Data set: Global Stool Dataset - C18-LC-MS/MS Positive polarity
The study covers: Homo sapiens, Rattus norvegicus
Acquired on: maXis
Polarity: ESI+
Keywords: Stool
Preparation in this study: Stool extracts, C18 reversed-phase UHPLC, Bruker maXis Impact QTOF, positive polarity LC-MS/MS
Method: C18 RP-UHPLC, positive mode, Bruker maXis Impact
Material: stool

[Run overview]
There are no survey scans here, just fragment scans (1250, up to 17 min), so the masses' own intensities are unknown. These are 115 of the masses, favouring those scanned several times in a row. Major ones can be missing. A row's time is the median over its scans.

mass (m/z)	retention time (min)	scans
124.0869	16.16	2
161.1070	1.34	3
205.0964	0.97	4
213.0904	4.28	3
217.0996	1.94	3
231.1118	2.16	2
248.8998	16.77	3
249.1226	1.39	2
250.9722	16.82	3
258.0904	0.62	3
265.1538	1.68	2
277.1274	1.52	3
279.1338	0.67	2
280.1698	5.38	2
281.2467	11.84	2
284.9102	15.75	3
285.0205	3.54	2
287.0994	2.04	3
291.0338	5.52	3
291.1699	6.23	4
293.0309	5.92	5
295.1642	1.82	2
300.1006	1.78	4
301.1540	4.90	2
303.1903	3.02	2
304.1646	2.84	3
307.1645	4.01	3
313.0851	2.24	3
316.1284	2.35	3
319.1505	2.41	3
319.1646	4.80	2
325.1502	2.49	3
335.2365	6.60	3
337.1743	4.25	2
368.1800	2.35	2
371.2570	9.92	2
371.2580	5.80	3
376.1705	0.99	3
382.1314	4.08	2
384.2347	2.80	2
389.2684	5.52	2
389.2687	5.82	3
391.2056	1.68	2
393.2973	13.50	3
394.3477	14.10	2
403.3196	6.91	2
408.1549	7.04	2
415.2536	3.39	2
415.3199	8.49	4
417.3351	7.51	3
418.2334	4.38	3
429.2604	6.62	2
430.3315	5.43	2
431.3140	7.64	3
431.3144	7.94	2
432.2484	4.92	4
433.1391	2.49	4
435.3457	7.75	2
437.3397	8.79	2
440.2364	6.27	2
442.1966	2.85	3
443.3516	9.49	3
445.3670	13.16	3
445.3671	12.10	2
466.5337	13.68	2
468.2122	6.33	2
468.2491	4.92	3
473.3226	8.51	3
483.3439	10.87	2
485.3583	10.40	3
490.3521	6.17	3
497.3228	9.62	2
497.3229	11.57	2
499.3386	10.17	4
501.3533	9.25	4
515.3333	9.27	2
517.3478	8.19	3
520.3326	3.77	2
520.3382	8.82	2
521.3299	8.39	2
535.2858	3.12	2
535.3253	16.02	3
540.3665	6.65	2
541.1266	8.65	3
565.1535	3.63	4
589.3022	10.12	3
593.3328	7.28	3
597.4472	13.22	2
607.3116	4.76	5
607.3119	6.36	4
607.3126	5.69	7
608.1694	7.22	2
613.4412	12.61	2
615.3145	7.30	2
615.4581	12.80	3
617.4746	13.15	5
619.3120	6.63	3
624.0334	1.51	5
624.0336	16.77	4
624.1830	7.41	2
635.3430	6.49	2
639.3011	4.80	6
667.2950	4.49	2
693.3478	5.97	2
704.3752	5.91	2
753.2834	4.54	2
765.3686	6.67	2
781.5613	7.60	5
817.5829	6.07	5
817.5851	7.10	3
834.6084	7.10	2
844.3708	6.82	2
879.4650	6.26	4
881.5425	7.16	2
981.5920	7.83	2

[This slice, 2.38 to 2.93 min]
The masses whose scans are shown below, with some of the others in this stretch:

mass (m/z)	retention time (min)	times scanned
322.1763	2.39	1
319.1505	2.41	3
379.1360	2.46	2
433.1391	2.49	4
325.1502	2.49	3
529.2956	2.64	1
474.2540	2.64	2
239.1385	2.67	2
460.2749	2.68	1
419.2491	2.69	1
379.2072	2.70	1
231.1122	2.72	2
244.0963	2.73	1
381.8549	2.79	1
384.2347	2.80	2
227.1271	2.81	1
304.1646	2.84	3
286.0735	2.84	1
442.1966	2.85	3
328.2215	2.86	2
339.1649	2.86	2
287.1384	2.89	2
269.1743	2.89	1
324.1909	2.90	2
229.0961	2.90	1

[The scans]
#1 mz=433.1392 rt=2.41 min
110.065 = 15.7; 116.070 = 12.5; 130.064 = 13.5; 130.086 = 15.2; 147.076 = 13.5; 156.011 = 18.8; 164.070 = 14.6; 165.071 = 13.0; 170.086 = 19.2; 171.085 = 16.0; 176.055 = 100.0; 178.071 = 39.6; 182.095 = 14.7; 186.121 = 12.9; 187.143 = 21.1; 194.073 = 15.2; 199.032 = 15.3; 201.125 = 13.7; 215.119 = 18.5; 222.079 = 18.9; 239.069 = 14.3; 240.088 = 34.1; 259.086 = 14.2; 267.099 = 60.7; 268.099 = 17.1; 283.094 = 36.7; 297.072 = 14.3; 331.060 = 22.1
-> By mass alone: 116.070 C5H10NO2+.

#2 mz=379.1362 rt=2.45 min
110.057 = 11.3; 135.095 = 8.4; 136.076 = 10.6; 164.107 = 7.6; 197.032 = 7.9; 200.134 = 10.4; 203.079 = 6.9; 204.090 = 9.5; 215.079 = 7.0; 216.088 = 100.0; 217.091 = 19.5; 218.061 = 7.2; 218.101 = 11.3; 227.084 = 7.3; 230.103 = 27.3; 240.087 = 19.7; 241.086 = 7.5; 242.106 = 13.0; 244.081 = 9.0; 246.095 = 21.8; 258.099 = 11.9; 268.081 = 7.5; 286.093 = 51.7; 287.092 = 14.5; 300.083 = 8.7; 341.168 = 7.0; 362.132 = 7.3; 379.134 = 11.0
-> Ion C15H19N6O6+, likely [M+H]+ of C15H18N6O6; structure open. A better scan would help confirm this. (p = 0.84).
Peak formulas, by exact mass: 379.134 C15H19N6O6+ precursor; 286.093 C13H12N5O3+; 258.099 C12H12N5O2+; 218.101 C9H16NO5+; 216.088 C10H10N5O+; 164.107 C10H14NO+; 136.076 C8H10NO+; 110.057 C4H6N4+•
Possible structures for C15H18N6O6 [M+H]+ (probability): COC(=O)NC(C(=O)O)C(O)Cc1c(C)nc2n(C)c3nc[nH]c3c(=O)n12 (in silico): 0.18; something else: 0.82

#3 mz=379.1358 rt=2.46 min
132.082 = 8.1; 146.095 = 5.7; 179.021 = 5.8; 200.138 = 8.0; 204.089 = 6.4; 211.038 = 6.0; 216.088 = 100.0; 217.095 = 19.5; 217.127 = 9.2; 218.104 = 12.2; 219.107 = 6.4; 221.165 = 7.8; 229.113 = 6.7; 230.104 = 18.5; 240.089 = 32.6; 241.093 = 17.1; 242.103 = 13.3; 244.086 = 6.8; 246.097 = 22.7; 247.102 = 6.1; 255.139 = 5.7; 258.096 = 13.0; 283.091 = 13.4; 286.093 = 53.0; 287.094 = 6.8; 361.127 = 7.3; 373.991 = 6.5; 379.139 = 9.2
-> Ion C15H19N6O6+, likely [M+H]+ of C15H18N6O6; structure open. A better scan would help confirm this. (p = 0.85).
Peak formulas, by exact mass: 379.139 C15H19N6O6+ precursor; 361.127 C15H17N6O5+; 286.093 C13H12N5O3+; 283.091 C12H15N2O6+; 241.093 C9H13N4O4+; 219.107 C7H15N4O4+; 216.088 C10H10N5O+; 146.095 C10H12N+
Possible structures for C15H18N6O6 [M+H]+ (probability): COC(=O)NC(C(=O)O)C(O)Cc1c(C)nc2n(C)c3nc[nH]c3c(=O)n12 (in silico): 0.18; something else: 0.82

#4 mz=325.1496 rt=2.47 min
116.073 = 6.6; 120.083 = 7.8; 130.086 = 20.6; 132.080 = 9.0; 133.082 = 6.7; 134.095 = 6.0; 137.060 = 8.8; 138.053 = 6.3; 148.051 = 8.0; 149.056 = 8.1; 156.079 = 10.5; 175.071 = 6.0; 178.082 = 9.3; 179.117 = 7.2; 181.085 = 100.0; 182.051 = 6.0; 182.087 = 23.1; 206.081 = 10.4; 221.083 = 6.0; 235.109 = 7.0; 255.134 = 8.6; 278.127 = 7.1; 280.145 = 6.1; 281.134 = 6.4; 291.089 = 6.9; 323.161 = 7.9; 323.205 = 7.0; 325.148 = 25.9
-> Best ion formula, uncertain: C14H21N4O5+. A better scan would help confirm this. (p = 0.78).
Peak formulas, by exact mass: 325.148 C14H21N4O5+ precursor; 255.134 C12H19N2O4+; 221.083 C13H9N4+; 206.081 C11H12NO3+; 181.085 C10H13O3+; 179.117 C10H15N2O+; 178.082 C5H12N3O4+; 175.071 C6H11N2O4+; 149.056 C4H9N2O4+; 148.051 C7H6N3O+; 137.060 C8H9O2+; 134.095 C9H12N+; 132.080 C9H10N+; 130.086 C6H12NO2+

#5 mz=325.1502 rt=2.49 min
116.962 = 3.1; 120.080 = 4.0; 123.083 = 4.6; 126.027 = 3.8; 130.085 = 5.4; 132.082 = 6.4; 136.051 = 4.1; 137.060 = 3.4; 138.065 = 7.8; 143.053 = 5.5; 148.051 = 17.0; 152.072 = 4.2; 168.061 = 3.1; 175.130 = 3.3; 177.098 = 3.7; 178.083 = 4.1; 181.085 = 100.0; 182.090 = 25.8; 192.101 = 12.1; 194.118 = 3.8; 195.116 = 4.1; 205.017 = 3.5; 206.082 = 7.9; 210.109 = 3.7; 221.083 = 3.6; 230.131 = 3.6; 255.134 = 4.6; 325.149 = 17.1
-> Best ion formula, uncertain: C14H21N4O5+. A better scan would help confirm this. (p = 0.79).
Peak formulas, by exact mass: 325.149 C14H21N4O5+ precursor; 255.134 C12H19N2O4+; 206.082 C11H12NO3+; 192.101 C11H14NO2+; 181.085 C10H13O3+; 138.065 C6H8N3O+; 130.085 C6H12NO2+

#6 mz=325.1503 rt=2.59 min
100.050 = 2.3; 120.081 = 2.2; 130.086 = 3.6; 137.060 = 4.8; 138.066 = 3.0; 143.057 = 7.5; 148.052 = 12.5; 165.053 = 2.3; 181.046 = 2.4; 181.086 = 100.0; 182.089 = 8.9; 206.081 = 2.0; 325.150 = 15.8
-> Ion C14H21N4O5+, likely [M+H]+ of C14H20N4O5; structure open. (p = 0.70).
Peak formulas, by exact mass: 325.150 C14H21N4O5+ precursor; 181.086 C10H13O3+; 148.052 C9H8O2+•; 143.057 C4H7N4O2+; 137.060 C8H9O2+

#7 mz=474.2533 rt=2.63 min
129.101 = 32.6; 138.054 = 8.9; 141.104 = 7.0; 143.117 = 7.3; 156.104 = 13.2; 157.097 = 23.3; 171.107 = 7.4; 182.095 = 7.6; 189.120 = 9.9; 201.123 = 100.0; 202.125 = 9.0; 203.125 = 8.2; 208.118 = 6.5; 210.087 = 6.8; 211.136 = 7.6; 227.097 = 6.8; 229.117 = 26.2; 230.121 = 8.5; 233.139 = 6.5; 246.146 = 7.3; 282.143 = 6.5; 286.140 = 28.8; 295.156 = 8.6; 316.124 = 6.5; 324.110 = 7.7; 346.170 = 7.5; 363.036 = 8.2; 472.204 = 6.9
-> Ion C20H36N5O8+, likely [M+H]+ of C20H35N5O8; structure open. A better scan would help confirm this. (p = 0.84).
Peak formulas, by exact mass: 346.170 C13H24N5O6+; 316.124 C11H18N5O6+; 282.143 C13H20N3O4+; 233.139 C12H17N4O+; 229.117 C10H17N2O4+; 227.097 C5H15N4O6+; 210.087 C9H12N3O3+; 201.123 C9H17N2O3+; 182.095 C13H12N+; 157.097 C7H13N2O2+; 143.117 C7H15N2O+; 138.054 C7H8NO2+; 129.101 C6H13N2O+

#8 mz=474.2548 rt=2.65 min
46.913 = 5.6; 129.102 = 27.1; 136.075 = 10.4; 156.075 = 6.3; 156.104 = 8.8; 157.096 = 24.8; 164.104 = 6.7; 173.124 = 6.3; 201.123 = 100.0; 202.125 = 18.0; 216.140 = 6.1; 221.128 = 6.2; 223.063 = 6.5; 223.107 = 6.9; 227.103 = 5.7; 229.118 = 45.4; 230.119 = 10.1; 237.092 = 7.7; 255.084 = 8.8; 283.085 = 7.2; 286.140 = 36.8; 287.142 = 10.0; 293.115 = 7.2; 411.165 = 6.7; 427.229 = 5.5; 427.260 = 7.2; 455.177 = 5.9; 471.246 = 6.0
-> Ion C20H36N5O8+, likely [M+H]+ of C20H35N5O8; structure open. A better scan would help confirm this. (p = 0.88).
Peak formulas, by exact mass: 286.140 C12H20N3O5+; 255.084 C12H15O6+; 237.092 C16H13O2+; 229.118 C10H17N2O4+; 227.103 C10H15N2O4+; 223.107 C11H15N2O3+; 221.128 C12H17N2O2+; 201.123 C9H17N2O3+; 136.075 C8H10NO+; 129.102 C6H13N2O+

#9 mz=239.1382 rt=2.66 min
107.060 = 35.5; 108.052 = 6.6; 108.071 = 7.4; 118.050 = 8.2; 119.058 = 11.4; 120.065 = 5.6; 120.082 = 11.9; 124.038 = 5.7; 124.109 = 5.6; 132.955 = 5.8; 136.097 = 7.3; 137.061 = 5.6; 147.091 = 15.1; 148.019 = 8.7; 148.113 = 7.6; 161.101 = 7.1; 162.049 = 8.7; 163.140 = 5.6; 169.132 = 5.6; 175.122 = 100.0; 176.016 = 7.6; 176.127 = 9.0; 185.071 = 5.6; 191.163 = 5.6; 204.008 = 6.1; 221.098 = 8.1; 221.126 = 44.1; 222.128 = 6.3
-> Best ion formula, uncertain: C12H19N2O3+. (p = 0.58).
Peak formulas, by exact mass: 221.126 C12H17N2O2+; 175.122 C11H15N2+; 169.132 C9H17N2O+; 147.091 C9H11N2+; 136.097 C5H14NO3+; 120.065 C4H10NO3+; 118.050 C4H8NO3+; 107.060 C6H7N2+

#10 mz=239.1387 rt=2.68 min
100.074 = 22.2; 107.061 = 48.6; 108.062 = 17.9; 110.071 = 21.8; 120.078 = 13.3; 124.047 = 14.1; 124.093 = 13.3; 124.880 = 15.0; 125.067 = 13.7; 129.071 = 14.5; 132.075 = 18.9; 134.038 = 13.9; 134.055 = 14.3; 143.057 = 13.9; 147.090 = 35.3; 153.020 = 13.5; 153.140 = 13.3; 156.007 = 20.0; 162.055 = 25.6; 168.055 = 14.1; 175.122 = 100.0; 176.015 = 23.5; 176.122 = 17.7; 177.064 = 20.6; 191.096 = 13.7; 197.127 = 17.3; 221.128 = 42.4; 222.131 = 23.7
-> Ion C12H19N2O3+, likely [M+H]+ of C12H18N2O3; structure open.

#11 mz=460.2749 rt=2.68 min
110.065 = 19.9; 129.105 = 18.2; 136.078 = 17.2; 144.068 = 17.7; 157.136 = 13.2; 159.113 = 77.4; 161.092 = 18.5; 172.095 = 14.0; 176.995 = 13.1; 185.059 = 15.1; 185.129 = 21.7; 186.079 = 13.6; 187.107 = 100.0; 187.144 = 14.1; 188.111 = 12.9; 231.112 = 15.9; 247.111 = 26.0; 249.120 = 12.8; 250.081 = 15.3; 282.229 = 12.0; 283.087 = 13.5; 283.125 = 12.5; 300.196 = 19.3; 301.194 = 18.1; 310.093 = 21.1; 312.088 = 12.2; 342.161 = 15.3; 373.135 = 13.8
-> Best ion formula, uncertain: C20H38N5O7+. A better scan would help confirm this. (p = 0.70).
Peak formulas, by exact mass: 283.125 C8H19N4O7+; 282.229 C14H28N5O+; 250.081 C11H12N3O4+; 231.112 C13H15N2O2+; 187.144 C9H19N2O2+; 187.107 C8H15N2O3+; 186.079 C11H10N2O+•; 185.129 C9H17N2O2+; 185.059 C12H9O2+; 161.092 C6H13N2O3+; 159.113 C7H15N2O2+; 144.068 C9H8N2+•

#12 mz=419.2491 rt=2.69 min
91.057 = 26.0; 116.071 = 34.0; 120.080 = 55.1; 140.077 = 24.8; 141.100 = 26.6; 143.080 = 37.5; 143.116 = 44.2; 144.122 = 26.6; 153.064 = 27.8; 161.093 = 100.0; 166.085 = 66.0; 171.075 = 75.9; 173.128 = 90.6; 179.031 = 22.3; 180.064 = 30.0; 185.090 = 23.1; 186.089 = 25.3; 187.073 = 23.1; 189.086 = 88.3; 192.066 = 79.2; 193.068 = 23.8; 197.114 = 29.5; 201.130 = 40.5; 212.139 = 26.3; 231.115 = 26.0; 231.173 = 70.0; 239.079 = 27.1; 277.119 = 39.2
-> The ion is C18H35N4O7+. A better scan would help confirm this. (p = 0.94).
Peak formulas, by exact mass: 231.173 C16H23O+; 212.139 C10H18N3O2+; 197.114 C9H15N3O2+•; 192.066 C10H10NO3+; 189.086 C7H13N2O4+; 187.073 C10H9N3O+•; 185.090 C8H13N2O3+; 179.031 C7H5N3O3+•; 173.128 C8H17N2O2+; 171.075 C7H11N2O3+; 166.085 C9H12NO2+; 120.080 C8H10N+; 116.071 C5H10NO2+

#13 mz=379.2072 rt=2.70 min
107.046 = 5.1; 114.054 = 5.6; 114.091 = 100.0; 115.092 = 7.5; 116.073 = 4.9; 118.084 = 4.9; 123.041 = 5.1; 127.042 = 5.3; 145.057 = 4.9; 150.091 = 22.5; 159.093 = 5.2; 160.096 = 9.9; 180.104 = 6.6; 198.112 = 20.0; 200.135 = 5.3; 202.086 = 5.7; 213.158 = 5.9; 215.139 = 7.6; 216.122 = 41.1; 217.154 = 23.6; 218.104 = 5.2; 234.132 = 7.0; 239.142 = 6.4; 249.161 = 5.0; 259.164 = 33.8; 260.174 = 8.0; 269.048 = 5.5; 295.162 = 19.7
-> Ion C16H31N2O8+, likely [M+H]+ of C16H30N2O8; structure open. (p = 0.71).
Peak formulas, by exact mass: 259.164 C12H23N2O4+; 234.132 C10H20NO5+; 217.154 C10H21N2O3+; 216.122 C10H18NO4+; 215.139 C10H19N2O3+; 213.158 C11H21N2O2+; 202.086 C12H12NO2+; 198.112 C10H16NO3+; 160.096 C7H14NO3+; 150.091 C9H12NO+; 114.091 C6H12NO+; 114.054 C5H8NO2+

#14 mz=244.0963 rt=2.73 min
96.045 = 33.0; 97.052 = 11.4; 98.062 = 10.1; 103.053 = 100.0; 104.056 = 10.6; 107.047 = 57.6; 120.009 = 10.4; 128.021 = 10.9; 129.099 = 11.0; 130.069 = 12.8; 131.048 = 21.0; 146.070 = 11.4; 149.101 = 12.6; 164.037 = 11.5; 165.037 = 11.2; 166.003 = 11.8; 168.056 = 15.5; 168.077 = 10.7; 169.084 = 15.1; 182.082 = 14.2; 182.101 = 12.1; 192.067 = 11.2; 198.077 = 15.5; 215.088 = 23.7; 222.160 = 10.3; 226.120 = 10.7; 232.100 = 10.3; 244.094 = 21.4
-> Best ion formula, uncertain: C14H14NO3+. Some main peaks are unassigned, so the spectrum may be mixed.

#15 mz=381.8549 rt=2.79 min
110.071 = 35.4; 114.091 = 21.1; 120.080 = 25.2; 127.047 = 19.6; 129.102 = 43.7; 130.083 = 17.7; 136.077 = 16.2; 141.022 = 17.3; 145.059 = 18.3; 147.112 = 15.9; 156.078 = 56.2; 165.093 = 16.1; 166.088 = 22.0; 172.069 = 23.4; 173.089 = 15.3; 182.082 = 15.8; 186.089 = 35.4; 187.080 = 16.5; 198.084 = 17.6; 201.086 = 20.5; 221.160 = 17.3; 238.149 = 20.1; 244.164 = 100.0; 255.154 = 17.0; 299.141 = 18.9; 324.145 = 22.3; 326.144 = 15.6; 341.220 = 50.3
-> By mass alone: 147.112 C6H15N2O2+, 145.059 C5H9N2O3+, 120.080 C8H10N+.

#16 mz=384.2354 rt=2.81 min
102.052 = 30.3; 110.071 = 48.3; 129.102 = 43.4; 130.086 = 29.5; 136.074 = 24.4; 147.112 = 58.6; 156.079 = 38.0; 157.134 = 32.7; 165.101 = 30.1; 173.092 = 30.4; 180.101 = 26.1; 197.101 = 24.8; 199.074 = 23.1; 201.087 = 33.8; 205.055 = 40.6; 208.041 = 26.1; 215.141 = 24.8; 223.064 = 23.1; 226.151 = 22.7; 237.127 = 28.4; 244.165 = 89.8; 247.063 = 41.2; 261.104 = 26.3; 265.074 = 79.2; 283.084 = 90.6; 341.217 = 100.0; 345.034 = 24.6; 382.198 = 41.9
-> By mass alone: 157.134 C8H17N2O+, 147.112 C6H15N2O2+, 130.086 C6H12NO2+.

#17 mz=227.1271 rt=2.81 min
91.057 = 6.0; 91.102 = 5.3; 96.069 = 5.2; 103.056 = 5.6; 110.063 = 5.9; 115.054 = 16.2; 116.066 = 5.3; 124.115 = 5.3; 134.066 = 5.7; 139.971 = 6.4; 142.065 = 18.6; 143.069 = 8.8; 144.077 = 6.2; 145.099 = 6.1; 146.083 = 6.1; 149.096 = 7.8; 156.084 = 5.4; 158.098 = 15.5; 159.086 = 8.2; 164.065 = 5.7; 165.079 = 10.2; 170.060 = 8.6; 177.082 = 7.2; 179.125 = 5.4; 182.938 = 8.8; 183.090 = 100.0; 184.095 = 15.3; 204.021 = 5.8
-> By mass alone: 149.096 C10H13O+.

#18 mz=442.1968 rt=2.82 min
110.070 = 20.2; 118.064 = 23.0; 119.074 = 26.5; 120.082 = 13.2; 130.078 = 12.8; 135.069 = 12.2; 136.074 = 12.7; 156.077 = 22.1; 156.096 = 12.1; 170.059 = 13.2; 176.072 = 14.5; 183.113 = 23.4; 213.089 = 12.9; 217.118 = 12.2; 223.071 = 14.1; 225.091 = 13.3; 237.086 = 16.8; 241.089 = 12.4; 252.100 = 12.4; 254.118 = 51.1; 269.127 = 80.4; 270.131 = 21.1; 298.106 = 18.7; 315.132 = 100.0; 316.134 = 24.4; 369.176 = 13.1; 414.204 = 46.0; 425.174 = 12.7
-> Best ion formula, uncertain: C23H28N3O6+. (p = 0.73).
Peak formulas, by exact mass: 414.204 C22H28N3O5+; 315.132 C17H19N2O4+; 298.106 C17H16NO4+; 269.127 C16H17N2O2+; 254.118 C16H16NO2+; 252.100 C16H14NO2+; 241.089 C18H11N+•; 237.086 C11H13N2O4+; 225.091 C15H13O2+; 223.071 C10H11N2O4+; 217.118 C9H17N2O4+; 213.089 C12H11N3O+•; 183.113 C9H15N2O2+; 170.059 C11H8NO+; 135.069 C8H9NO+•; 130.078 C10H10+•; 118.064 C8H8N+

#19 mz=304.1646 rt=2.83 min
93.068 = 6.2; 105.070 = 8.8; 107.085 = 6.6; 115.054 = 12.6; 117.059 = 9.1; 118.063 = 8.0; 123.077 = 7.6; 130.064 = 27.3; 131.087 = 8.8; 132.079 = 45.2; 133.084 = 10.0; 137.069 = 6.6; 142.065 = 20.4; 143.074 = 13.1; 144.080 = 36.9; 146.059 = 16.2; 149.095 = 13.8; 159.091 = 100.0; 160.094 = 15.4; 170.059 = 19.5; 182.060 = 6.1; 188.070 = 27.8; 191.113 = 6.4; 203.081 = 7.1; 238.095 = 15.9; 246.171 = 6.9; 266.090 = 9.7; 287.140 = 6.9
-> Tentatively tryptophylvaline, CC(C)C(NC(=O)C(N)Cc1c[nH]c2ccccc12)C(=O)O or a related isomer (C16H21N3O3, [M+H]+). (p = 0.68). Likely class: Carboxylic acids and derivatives.
Peak formulas, by exact mass: 203.081 C11H11N2O2+; 188.070 C11H10NO2+; 170.059 C11H8NO+; 159.091 C10H11N2+; 146.059 C9H8NO+; 144.080 C10H10N+; 142.065 C10H8N+; 132.079 C9H10N+; 130.064 C9H8N+; 123.077 C3H11N2O3+; 115.054 C9H7+; 107.085 C8H11+; 105.070 C8H9+

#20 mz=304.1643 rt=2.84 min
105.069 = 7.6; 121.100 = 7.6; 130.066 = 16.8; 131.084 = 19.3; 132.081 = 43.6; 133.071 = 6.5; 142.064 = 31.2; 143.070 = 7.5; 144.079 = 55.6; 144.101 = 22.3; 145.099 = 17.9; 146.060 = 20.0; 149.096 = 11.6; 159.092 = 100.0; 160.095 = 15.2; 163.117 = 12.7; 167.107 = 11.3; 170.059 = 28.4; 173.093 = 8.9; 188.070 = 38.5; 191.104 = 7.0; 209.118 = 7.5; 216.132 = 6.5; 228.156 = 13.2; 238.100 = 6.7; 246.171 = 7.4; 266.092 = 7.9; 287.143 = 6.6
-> Best ion formula, uncertain: C16H22N3O3+. (p = 0.58). Likely class: Carboxylic acids and derivatives.
Peak formulas, by exact mass: 209.118 C12H17O3+; 188.070 C11H10NO2+; 170.059 C11H8NO+; 167.107 C10H15O2+; 149.096 C10H13O+; 146.060 C9H8NO+; 144.101 C7H14NO2+; 144.079 C10H10N+; 142.064 C10H8N+; 132.081 C9H10N+; 131.084 C10H11+; 105.069 C8H9+
Possible structures for C16H21N3O3 [M+H]+ (probability): tryptophylvaline, CC(C)C(NC(=O)C(N)Cc1c[nH]c2ccccc12)C(=O)O: 0.19; 2-(2-aminopentanoylamino)-3-(1H-indol-3-yl)propanoic acid, CCCC(N)C(=O)NC(Cc1c[nH]c2ccccc12)C(=O)O: 0.05; Val-trp, CC(C)C(N)C(=O)NC(Cc1c[nH]c2ccccc12)C(=O)O: 0.05; something else: 0.71

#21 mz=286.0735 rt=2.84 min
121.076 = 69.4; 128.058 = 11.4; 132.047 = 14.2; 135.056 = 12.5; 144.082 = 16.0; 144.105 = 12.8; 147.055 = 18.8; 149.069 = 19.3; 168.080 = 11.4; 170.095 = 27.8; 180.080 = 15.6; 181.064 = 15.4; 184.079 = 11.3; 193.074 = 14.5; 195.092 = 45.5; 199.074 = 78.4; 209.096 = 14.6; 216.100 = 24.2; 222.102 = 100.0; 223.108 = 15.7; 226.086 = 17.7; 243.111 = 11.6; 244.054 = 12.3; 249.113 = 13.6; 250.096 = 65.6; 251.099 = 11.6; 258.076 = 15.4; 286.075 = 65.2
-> Ion C15H13ClN3O+, likely [M+H]+ of C15H12ClN3O; structure open. (p = 0.88).
Peak formulas, by exact mass: 286.075 C15H13ClN3O+ precursor; 250.096 C15H12N3O+; 222.102 C14H12N3+; 199.074 C11H9N3O+•; 195.092 C13H11N2+; 193.074 C13H9N2+; 181.064 C13H9O+; 180.080 C13H10N+; 170.095 C12H12N+; 168.080 C12H10N+; 149.069 C8H9N2O+; 147.055 C8H7N2O+; 121.076 C7H9N2+
Possible structures for C15H12ClN3O [M+H]+ (probability): 7-Aminoclonazepam, Nc1ccc2c(c1)C(c1ccccc1Cl)=NCC(=O)N2: 0.46; Nc1ccc2c(c1Cl)C(c1ccccc1)=NCC(=O)N2 (in silico): 0.03; something else: 0.51

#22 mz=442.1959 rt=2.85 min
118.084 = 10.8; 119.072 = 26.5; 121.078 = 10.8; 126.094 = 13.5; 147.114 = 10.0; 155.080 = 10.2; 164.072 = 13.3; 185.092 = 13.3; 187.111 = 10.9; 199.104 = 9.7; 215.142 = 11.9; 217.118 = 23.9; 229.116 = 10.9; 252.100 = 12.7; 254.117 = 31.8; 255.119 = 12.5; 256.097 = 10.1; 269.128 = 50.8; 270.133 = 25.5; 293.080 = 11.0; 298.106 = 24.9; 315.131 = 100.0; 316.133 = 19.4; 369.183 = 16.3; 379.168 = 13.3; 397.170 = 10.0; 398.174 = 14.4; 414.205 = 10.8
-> Best ion formula, uncertain: C23H28N3O6+. A better scan would help confirm this. (p = 0.71).
Peak formulas, by exact mass: 315.131 C17H19N2O4+; 298.106 C17H16NO4+; 293.080 C18H13O4+; 270.133 C13H20NO5+; 269.128 C16H17N2O2+; 256.097 C15H14NO3+; 254.117 C16H16NO2+; 252.100 C16H14NO2+; 217.118 C9H17N2O4+; 215.142 C15H19O+; 187.111 C13H15O+; 185.092 C8H13N2O3+; 119.072 C8H9N+•

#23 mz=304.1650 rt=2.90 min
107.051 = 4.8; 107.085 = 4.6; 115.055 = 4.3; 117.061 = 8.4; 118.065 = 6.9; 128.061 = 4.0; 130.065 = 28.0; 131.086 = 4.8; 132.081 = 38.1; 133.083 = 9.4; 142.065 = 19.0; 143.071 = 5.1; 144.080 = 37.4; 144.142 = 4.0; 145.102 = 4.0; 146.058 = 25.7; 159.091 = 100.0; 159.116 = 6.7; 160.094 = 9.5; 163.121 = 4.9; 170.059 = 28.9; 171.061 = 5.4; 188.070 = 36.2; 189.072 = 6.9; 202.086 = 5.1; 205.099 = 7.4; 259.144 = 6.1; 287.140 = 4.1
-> Tentatively tryptophylvaline, CC(C)C(NC(=O)C(N)Cc1c[nH]c2ccccc12)C(=O)O or a related isomer (C16H21N3O3, [M+H]+). (p = 0.69).
Peak formulas, by exact mass: 259.144 C15H19N2O2+; 202.086 C12H12NO2+; 188.070 C11H10NO2+; 170.059 C11H8NO+; 159.116 C12H15+; 159.091 C10H11N2+; 144.080 C10H10N+; 142.065 C10H8N+; 132.081 C9H10N+; 131.086 C10H11+; 130.065 C9H8N+; 118.065 C8H8N+; 115.055 C9H7+; 107.085 C8H11+

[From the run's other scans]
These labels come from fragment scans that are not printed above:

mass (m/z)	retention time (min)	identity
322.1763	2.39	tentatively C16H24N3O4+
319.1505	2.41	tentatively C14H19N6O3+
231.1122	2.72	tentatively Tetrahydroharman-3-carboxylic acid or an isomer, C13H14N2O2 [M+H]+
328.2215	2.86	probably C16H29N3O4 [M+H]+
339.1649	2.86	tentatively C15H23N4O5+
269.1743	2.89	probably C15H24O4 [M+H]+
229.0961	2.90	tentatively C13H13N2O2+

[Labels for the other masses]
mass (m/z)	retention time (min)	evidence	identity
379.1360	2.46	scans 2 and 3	probably C15H18N6O6 [M+H]+
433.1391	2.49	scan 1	no label
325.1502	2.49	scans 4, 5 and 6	probably C14H20N4O5 [M+H]+
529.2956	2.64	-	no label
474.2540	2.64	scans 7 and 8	probably C20H35N5O8 [M+H]+
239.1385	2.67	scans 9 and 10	probably C12H18N2O3 [M+H]+
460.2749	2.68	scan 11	tentatively C20H38N5O7+
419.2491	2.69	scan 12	probably C18H35N4O7+
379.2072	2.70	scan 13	probably C16H30N2O8 [M+H]+
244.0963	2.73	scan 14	tentatively C14H14NO3+ (the spectrum may be mixed)
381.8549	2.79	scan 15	no label
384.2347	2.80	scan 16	no label
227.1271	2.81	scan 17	no label
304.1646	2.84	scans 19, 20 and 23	tentatively tryptophylvaline or an isomer, C16H21N3O3 [M+H]+
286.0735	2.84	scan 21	probably C15H12ClN3O [M+H]+
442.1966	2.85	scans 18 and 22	tentatively C23H28N3O6+
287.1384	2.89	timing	probably [M+H-NH3]+ of the molecule that gives 304.1646 (tentatively tryptophylvaline or an isomer)
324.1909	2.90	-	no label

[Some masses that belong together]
- At 2.84 min, 2 masses probably come from one molecule, tentatively tryptophylvaline or an isomer (C16H21N3O3): 304.1646 [M+H]+ and 287.1384 [M+H-NH3]+.